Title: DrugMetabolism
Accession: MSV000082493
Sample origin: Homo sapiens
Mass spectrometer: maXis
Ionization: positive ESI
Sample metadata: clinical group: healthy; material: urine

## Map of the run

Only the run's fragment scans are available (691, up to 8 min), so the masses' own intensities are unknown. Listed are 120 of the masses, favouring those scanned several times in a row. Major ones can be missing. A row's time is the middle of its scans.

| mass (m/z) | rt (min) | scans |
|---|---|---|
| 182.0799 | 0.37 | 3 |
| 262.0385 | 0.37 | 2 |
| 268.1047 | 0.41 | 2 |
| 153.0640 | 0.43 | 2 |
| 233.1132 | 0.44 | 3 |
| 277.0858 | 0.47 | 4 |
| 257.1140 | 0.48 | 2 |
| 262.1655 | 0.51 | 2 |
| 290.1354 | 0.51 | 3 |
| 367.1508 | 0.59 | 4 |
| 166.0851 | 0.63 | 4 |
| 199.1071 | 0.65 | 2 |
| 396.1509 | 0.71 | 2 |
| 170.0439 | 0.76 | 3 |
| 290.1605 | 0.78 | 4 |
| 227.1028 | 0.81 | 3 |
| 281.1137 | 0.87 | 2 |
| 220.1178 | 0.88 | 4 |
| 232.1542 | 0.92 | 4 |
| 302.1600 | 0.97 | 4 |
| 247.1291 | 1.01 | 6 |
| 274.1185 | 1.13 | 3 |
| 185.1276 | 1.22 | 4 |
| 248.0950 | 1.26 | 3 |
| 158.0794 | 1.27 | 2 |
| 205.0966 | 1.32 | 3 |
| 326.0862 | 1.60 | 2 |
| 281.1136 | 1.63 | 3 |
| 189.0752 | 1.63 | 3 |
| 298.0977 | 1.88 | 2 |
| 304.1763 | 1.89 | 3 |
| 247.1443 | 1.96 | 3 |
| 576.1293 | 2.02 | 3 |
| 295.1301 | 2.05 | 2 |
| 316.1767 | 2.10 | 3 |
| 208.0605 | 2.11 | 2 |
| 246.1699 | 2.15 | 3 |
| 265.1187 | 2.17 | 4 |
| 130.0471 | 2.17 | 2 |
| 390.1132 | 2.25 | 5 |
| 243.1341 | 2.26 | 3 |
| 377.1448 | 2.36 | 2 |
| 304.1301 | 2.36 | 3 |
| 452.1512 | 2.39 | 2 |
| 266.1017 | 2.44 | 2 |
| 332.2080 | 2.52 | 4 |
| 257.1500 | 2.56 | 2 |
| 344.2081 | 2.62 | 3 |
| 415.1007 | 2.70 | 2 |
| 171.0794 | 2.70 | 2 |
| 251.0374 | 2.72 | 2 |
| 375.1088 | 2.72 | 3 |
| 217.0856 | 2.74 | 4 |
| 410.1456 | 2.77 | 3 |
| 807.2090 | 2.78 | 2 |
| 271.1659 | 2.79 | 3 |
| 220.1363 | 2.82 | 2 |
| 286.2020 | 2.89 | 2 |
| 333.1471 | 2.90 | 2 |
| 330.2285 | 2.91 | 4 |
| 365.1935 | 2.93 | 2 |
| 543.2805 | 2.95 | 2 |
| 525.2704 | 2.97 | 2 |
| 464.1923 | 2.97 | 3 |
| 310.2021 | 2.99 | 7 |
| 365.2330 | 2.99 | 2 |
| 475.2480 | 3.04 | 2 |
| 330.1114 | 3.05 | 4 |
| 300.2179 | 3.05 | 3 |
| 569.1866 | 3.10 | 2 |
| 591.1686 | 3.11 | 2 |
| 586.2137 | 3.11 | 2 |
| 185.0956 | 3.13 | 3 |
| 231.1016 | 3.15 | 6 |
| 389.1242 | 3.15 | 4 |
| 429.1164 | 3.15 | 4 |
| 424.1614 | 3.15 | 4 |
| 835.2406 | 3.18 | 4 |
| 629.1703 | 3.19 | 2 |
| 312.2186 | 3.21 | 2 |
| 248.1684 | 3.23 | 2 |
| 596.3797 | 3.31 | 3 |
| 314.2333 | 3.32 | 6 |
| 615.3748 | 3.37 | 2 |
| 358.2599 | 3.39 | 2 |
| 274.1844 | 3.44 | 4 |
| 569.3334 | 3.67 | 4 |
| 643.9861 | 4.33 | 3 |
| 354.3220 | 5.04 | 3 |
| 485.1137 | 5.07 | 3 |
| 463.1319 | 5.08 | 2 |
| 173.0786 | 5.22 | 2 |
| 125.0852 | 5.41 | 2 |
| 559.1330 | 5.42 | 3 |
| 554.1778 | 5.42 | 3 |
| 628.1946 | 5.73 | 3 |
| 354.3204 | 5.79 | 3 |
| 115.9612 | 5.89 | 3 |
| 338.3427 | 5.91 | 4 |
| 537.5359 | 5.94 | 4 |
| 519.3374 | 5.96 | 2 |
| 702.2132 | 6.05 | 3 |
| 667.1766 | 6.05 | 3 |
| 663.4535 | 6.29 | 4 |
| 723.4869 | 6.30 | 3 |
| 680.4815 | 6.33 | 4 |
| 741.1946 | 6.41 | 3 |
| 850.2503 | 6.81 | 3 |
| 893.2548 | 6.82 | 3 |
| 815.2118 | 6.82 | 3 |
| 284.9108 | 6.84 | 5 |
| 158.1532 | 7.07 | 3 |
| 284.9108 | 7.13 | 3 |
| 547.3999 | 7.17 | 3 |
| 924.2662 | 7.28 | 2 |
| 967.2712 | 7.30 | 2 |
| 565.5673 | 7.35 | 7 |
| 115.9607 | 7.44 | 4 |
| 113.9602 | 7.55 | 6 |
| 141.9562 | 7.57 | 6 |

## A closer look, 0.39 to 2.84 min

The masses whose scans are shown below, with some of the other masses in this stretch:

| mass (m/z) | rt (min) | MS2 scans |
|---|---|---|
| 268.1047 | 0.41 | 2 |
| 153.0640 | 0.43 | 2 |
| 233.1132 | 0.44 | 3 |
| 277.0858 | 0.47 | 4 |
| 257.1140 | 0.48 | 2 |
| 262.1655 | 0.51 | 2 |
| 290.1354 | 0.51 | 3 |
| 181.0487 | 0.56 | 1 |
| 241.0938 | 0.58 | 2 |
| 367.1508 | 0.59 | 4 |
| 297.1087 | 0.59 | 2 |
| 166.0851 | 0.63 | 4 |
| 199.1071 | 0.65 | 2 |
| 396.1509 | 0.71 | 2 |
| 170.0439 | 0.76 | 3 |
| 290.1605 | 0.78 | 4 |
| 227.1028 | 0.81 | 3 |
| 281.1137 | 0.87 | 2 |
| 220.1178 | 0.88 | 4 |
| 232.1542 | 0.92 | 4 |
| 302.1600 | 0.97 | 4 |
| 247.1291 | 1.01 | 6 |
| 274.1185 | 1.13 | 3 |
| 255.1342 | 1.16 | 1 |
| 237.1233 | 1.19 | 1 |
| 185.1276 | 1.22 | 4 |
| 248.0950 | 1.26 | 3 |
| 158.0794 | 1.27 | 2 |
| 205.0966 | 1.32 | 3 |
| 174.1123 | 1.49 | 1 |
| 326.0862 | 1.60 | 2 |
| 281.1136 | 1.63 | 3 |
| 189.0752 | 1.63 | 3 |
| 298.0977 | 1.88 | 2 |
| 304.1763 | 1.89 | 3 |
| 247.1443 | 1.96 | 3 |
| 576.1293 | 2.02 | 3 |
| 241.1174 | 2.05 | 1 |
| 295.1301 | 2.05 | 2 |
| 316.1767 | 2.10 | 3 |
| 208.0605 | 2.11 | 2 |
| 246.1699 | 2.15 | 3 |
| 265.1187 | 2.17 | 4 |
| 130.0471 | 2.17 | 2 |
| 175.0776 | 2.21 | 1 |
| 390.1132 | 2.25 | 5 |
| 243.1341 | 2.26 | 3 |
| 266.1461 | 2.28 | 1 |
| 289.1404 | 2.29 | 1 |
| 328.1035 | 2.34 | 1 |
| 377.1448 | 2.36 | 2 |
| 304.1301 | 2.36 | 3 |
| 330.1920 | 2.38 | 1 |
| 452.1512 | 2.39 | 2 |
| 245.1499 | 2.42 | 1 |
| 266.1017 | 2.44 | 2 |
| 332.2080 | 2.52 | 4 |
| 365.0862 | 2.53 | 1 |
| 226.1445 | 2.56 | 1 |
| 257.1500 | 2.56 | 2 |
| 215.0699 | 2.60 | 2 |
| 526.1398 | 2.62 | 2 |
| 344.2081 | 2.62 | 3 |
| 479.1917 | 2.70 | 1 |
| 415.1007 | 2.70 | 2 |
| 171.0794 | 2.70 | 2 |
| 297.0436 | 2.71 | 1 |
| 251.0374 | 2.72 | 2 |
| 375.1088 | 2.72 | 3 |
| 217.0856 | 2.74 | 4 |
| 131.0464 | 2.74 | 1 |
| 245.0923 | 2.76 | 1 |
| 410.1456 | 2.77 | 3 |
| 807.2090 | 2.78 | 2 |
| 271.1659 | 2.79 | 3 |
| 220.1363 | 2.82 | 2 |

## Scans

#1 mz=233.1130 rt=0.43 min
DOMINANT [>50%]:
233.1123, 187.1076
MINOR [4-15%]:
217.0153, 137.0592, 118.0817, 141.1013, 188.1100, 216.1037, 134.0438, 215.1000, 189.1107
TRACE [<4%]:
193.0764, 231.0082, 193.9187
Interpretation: C9H17N2O5+; most likely C9H16N2O5 as [M+H]+. No structure assigned. Estimated probability 0.81. Likely class: Carboxylic acids and derivatives.
Peak assignments:
m/z 134.0438 C4H8NO4+ loss of C5H9NO
m/z 137.0592 C8H9O2+
m/z 141.1013 C7H13N2O+ loss of C2H4O4
m/z 187.1076 C8H15N2O3+ loss of CH2O2
m/z 215.1000 C9H15N2O4+ loss of H2O
m/z 233.1123 C9H17N2O5+ precursor

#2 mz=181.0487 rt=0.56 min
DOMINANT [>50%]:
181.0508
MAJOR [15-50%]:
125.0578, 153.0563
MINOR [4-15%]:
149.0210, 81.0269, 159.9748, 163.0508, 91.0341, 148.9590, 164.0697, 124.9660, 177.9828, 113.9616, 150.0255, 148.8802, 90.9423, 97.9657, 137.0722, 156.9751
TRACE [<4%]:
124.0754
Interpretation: Tentative composition C9H9O4+.

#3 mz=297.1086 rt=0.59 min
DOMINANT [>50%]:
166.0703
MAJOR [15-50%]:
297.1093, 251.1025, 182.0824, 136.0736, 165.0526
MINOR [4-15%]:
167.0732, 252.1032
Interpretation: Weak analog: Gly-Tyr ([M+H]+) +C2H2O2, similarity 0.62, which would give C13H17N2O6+. Ranked ion formulas (unconfirmed): C13H17N2O6+ 0.79. The first would be C13H16N2O6 as [M+H]+. Under C13H17N2O6+: assigned product ions: 251.1025 C12H15N2O4+, 166.0703 C5H12NO5+, 165.0526 C9H9O3+, 136.0736 C8H10NO+. Mass differences fit CH2O2 to 251.1025.

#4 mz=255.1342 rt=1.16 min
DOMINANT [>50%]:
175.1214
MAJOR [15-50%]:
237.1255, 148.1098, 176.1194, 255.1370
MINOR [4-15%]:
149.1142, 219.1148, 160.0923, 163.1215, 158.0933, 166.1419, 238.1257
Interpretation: [M+H]+ of C12H18N2O4; best candidate, uncertain: pyrraline, NC(CCCCn1c(C=O)ccc1CO)C(=O)O. Estimated probability 0.65. Likely class: Carboxylic acids and derivatives.
Structure candidates for C12H18N2O4 [M+H]+, most likely first:
pyrraline, NC(CCCCn1c(C=O)ccc1CO)C(=O)O (0.65)
NCCCCC(C(=O)O)n1c(C=O)ccc1CO (in silico) (0.03)
not listed (0.32)
Peak assignments:
m/z 148.1098 C10H14N+
m/z 163.1215 C10H15N2+ loss of C2H4O4
m/z 175.1214 C11H15N2+ loss of CH4O4

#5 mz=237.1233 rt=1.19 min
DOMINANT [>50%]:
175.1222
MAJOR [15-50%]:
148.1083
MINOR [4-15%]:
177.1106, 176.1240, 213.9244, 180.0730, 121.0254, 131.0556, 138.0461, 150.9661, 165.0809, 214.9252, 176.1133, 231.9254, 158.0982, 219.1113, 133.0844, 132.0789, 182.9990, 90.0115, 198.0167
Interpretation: Elutes with scan 4, and together they fit one molecule, C12H18N2O4, as [M+H]+ there and [M+H-H2O]+ here. The ion is then C12H17N2O3+.
Peak assignments:
m/z 132.0789 C9H10N+
m/z 175.1222 C11H15N2+ loss of CH2O3
m/z 219.1113 C12H15N2O2+ loss of H2O

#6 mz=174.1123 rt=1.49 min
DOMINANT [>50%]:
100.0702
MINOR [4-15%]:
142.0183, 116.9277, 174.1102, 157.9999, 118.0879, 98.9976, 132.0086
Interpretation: Tentative composition C8H16NO3+. Much of the strong signal is not assigned to this ion.

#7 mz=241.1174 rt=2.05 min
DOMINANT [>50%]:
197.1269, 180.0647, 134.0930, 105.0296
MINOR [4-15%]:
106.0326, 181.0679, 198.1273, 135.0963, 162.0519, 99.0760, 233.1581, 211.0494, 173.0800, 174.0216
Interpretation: C11H17N2O4+; most likely C11H16N2O4 as [M+H]+. No structure assigned. Estimated probability 0.85. Likely class: Carboxylic acids and derivatives. A better scan would help confirm this.
Structure candidates for C11H16N2O4 [M+H]+, most likely first:
NC(CCCCn1cccc1C(=O)O)C(=O)O (in silico) (0.11)
not listed (0.89)
Peak assignments:
m/z 105.0296 C2H5N2O3+
m/z 173.0800 C8H13O4+ loss of C3H4N2
m/z 180.0647 C9H10NO3+ loss of C2H7NO
m/z 197.1269 C10H17N2O2+ loss of CO2

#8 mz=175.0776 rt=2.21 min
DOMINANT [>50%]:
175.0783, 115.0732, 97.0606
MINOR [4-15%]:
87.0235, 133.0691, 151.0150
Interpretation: Tentative composition C8H15O2S+. This ion alone may not settle the call. Estimated probability 0.72.
Peak assignments:
m/z 115.0732 C6H11O2+ loss of C2H4S
m/z 133.0691 C6H13OS+ loss of C2H2O
m/z 175.0783 C8H15O2S+ precursor

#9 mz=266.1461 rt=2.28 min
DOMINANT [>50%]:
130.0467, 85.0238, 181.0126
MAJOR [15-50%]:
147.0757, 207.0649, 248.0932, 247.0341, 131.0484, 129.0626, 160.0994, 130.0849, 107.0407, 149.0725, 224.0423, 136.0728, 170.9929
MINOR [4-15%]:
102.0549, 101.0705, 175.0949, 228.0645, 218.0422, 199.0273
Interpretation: Small ions: 102.0549 C4H8NO2+, 101.0705 C4H9N2O+.

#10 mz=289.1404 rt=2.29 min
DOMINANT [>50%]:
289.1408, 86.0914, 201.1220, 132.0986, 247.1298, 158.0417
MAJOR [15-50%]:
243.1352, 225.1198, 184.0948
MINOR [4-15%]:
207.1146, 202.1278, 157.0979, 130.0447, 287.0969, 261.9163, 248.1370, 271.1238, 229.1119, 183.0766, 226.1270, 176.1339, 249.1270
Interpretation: Tentative composition C12H21N2O6+. A better scan would help confirm this.

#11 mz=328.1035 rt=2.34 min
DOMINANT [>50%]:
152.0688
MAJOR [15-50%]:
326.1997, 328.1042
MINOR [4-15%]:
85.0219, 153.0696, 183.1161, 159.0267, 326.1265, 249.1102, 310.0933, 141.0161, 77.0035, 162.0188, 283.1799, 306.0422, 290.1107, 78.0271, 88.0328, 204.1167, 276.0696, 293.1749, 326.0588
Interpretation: [M+H]+ of C14H17NO8; a weak lead is Acetaminophen glucuronide, CC(=O)Nc1ccc(OC2OC(C(=O)O)C(O)C(O)C2O)cc1 or something close to it. Estimated probability 0.56. Likely class: Organooxygen compounds.
Structure candidates for C14H17NO8 [M+H]+, most likely first:
Acetaminophen glucuronide, CC(=O)Nc1ccc(OC2OC(C(=O)O)C(O)C(O)C2O)cc1 (0.26)
not listed (0.74)
Peak assignments:
m/z 141.0161 C6H5O4+
m/z 152.0688 C8H10NO2+
m/z 159.0267 C6H7O5+
m/z 276.0696 C10H14NO8+ loss of C4H4
m/z 310.0933 C14H16NO7+ loss of H2O
m/z 328.1042 C14H18NO8+ precursor

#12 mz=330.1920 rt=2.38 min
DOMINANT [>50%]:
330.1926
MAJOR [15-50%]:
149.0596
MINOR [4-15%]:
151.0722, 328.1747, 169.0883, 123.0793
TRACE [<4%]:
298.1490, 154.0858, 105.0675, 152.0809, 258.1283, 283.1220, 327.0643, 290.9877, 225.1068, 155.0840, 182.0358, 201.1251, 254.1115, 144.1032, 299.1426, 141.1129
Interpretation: Tentative composition C16H28NO6+. The call may need more than this one scan. Estimated probability 0.58.
Peak assignments:
m/z 123.0793 C8H11O+
m/z 149.0596 C9H9O2+
m/z 154.0858 C8H12NO2+
m/z 155.0840 C12H11+
m/z 201.1251 C14H17O+
m/z 330.1926 C16H28NO6+ precursor

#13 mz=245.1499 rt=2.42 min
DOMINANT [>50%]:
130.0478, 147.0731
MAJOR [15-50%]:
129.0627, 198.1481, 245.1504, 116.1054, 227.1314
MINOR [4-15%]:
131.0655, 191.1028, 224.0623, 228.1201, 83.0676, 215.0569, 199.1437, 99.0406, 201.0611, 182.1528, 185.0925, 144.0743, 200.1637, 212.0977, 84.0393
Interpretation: Likely hexanoylglutamine, CCCCCC(=O)NC(CCC(N)=O)C(=O)O or a close isomer (C11H20N2O4, [M+H]+).

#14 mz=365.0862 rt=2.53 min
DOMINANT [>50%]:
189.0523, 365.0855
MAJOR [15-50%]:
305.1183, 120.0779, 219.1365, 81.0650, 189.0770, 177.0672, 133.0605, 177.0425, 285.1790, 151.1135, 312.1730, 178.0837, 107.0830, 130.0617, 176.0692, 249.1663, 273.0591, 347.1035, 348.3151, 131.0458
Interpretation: Tentative composition C15H18NaO9+. This ion alone may not settle the call.

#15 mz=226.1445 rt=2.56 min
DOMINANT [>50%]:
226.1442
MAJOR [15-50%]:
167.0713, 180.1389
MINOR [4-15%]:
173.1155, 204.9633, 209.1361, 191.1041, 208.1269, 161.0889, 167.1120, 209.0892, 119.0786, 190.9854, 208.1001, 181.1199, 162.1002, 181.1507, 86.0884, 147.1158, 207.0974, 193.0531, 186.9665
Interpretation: Tentative composition C12H20NO3+.

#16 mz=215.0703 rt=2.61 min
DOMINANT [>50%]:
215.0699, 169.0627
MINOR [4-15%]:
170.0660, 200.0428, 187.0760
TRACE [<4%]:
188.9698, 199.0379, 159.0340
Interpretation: Ranked ion formulas (unconfirmed): C13H11O3+ 0.90. The first would be C13H10O3 as [M+H]+. Under C13H11O3+: peaks explained: 199.0379 C12H7O3+, 187.0760 C12H11O2+, 169.0627 C12H9O+. Mass differences fit CH2O2 to 169.0627.

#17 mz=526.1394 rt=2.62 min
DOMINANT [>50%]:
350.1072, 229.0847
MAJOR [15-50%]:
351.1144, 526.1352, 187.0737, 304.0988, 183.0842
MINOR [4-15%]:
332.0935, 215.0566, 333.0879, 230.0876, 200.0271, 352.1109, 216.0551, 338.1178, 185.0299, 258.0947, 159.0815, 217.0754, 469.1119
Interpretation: Ranked ion formulas (unconfirmed): C23H28NO11S+ 0.16. Mass differences fit C6H8O6 to 350.1072.

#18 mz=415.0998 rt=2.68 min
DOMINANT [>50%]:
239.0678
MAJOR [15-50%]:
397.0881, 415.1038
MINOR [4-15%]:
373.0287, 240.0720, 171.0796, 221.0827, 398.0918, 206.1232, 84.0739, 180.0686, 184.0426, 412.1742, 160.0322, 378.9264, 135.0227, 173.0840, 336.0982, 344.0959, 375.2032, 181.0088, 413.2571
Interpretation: C19H20NaO9+; most likely C19H20O9 as [M+Na]+. No structure assigned. This ion alone may not settle the call. Estimated probability 0.91.
Peak assignments:
m/z 171.0796 C12H11O+
m/z 181.0088 C6H6NaO5+
m/z 239.0678 C13H12NaO3+
m/z 397.0881 C19H18NaO8+ loss of H2O

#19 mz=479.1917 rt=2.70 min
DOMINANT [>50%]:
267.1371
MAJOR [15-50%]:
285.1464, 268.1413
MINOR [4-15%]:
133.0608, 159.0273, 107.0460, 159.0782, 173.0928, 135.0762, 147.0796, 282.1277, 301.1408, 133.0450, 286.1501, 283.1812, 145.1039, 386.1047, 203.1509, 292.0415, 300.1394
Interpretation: C24H31O10+; most likely C24H30O10 as [M+H]+. No structure assigned. Estimated probability 0.94. Likely class: Lignan glycosides.
Structure candidates for C24H30O10 [M+H]+, most likely first:
Enterodiol glucuronide, O=C(O)C1OC(Oc2cccc(CC(CO)C(CO)Cc3cccc(O)c3)c2)C(O)C(O)C1O (0.15)
not listed (0.85)
Peak assignments:
m/z 147.0796 C10H11O+
m/z 159.0273 C6H7O5+
m/z 159.0782 C11H11O+
m/z 267.1371 C18H19O2+
m/z 285.1464 C18H21O3+
m/z 301.1408 C18H21O4+

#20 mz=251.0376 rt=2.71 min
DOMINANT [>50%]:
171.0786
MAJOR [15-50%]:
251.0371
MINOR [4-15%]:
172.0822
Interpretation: Tentative composition C12H11O4S+. Estimated probability 0.55.
Peak assignments:
m/z 171.0786 C12H11O+ loss of SO3
m/z 251.0371 C12H11O4S+ precursor

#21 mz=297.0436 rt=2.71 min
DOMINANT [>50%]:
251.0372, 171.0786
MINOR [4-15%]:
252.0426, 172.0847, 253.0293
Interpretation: Ranked ion formulas (unconfirmed): C12H14N2O3PS+ 0.12. Mass differences fit CH2O2 to 251.0372.

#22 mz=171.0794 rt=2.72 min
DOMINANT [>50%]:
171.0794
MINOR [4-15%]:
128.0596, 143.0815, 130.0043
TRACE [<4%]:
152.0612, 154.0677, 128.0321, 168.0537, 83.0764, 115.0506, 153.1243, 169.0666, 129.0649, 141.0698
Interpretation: C12H11O+; most likely C12H10O as [M+H]+. No structure assigned.

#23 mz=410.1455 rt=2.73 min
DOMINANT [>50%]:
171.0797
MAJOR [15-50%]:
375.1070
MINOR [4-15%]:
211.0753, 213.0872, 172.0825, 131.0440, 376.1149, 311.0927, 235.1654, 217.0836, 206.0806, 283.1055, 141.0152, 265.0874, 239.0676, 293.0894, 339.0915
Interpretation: Comes out with scan 18, and together they fit one molecule, C19H20O9, as [M+Na]+ there and [M+NH4]+ here. The ion is then C19H24NO9+.
Peak assignments:
m/z 171.0797 C12H11O+
m/z 206.0806 C11H12NO3+
m/z 211.0753 C14H11O2+
m/z 217.0836 C13H13O3+
m/z 265.0874 C17H13O3+
m/z 311.0927 C18H15O5+
m/z 375.1070 C19H19O8+ loss of H2O + NH3

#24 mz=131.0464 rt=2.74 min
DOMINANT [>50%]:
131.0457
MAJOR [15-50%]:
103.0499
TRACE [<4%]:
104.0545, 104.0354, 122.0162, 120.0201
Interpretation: Tentative composition C4H7N2O3+. A better scan would help confirm this. Estimated probability 0.77.
Peak assignments:
m/z 103.0499 C3H7N2O2+ loss of CO
m/z 104.0354 C3H6NO3+ loss of HCN
m/z 131.0457 C4H7N2O3+ precursor

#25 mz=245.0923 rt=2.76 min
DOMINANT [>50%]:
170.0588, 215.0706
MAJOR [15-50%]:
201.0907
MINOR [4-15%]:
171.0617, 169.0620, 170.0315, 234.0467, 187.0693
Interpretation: Tentative composition C13H13N2O3+.

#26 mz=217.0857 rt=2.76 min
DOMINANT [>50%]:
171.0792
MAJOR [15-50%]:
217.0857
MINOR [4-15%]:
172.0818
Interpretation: Tentative composition C13H13O3+. Estimated probability 0.84.
Peak assignments:
m/z 171.0792 C12H11O+ loss of CH2O2
m/z 217.0857 C13H13O3+ precursor

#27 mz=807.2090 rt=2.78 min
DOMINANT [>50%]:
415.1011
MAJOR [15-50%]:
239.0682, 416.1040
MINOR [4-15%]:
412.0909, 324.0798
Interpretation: Elutes with scan 18, and the two masses fit one molecule, C19H20O9, as [M+Na]+ there and [2M+Na]+ here. So this ion is probably C38H40NaO18+.

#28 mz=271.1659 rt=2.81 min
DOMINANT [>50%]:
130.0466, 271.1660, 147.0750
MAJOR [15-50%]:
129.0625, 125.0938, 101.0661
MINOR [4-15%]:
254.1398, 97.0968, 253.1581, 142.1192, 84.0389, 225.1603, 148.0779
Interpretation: Composition C13H23N2O4+; not identified further. A better scan would help confirm this. Much of the strong signal is not assigned to this ion.

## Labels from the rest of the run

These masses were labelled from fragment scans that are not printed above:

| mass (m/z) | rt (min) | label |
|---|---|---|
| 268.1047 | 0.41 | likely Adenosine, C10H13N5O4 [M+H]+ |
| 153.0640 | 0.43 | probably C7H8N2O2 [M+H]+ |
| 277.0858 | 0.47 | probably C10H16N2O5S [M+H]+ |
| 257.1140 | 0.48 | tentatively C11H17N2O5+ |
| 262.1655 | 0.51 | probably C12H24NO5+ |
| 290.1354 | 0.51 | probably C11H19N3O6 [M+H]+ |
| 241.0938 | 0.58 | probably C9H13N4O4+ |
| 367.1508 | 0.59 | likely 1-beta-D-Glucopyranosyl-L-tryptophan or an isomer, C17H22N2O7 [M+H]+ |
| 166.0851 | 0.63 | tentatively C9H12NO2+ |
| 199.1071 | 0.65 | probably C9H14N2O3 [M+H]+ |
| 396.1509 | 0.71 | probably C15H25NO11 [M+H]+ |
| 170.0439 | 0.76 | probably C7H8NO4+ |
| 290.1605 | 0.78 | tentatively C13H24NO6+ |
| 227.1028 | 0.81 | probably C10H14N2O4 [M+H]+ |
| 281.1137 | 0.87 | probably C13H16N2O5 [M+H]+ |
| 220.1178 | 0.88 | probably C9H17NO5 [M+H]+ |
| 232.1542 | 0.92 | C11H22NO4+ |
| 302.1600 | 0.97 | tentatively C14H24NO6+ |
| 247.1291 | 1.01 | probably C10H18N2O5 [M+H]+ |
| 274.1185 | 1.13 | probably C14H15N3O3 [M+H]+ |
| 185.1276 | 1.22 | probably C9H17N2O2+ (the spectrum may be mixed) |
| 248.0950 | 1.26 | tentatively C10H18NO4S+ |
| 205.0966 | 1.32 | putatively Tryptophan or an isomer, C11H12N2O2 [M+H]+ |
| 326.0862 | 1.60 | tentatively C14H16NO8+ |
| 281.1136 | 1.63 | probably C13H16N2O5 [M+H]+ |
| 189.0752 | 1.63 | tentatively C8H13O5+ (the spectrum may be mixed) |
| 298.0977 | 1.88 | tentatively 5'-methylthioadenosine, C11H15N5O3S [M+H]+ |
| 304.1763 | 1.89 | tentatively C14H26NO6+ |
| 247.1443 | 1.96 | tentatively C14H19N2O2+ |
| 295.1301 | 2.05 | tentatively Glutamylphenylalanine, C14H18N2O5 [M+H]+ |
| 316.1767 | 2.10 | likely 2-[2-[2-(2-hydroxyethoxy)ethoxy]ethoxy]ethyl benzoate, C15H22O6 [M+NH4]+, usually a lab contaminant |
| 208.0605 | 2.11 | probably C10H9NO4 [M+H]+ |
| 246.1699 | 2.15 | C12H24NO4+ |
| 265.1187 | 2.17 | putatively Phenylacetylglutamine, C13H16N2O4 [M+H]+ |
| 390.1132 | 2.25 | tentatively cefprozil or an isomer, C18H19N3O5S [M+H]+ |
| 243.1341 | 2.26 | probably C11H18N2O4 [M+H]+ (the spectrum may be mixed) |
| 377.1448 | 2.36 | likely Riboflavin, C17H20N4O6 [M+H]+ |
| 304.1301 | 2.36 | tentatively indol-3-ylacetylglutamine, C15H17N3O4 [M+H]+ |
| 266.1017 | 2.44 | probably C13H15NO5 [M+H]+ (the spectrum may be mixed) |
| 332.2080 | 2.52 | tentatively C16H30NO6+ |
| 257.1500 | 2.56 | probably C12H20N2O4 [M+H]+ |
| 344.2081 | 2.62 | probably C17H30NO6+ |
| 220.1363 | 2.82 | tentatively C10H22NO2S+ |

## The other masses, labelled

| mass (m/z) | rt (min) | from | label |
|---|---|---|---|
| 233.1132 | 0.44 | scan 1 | probably C9H16N2O5 [M+H]+ |
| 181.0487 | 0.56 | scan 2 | tentatively C9H9O4+ |
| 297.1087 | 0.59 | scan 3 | unknown |
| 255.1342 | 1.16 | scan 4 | tentatively pyrraline, C12H18N2O4 [M+H]+ |
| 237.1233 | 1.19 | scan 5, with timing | probably [M+H-H2O]+ of the molecule that gives 255.1342 (tentatively pyrraline) |
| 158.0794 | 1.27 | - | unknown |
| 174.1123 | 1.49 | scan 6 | tentatively C8H16NO3+ (the spectrum may be mixed) |
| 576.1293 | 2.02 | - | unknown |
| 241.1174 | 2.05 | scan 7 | probably C11H16N2O4 [M+H]+ |
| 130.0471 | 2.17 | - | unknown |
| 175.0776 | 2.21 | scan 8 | tentatively C8H15O2S+ |
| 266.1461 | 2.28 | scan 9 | unknown |
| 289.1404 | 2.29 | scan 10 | tentatively C12H21N2O6+ |
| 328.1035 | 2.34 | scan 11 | tentatively Acetaminophen glucuronide or an isomer, C14H17NO8 [M+H]+ |
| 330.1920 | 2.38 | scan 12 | tentatively C16H28NO6+ |
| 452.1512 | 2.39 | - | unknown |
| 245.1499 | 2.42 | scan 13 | likely hexanoylglutamine or an isomer, C11H20N2O4 [M+H]+ |
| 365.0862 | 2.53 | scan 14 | tentatively C15H18NaO9+ |
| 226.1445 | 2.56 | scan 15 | tentatively C12H20NO3+ |
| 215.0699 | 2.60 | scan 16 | unknown |
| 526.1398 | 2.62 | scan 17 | unknown |
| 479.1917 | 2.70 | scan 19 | probably C24H30O10 [M+H]+ |
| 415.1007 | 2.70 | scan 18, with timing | probably [M+Na]+ of the molecule that gives 410.1456 (C19H20O9) |
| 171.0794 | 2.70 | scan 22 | probably C12H10O [M+H]+ |
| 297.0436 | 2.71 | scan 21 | unknown |
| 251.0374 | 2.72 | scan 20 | tentatively C12H11O4S+ |
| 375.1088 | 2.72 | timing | probably [M+H-H2O]+ of the molecule that gives 410.1456 (C19H20O9) |
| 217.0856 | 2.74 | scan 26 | tentatively C13H13O3+ |
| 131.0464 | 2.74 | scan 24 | tentatively C4H7N2O3+ |
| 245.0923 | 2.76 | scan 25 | tentatively C13H13N2O3+ |
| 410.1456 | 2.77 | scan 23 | probably C19H20O9 [M+NH4]+ |
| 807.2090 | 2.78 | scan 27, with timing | probably [2M+Na]+ of the molecule that gives 410.1456 (C19H20O9) |
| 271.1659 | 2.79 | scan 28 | probably C13H23N2O4+ (the spectrum may be mixed) |

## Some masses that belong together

- At 1.16 min, 2 masses probably come from one molecule, tentatively pyrraline (C12H18N2O4): 255.1342 [M+H]+ and 237.1233 [M+H-H2O]+.
- At 2.77 min, 4 masses probably come from one molecule, C19H20O9: 410.1456 [M+NH4]+, 415.1007 [M+Na]+, 375.1088 [M+H-H2O]+ and 807.2090 [2M+Na]+.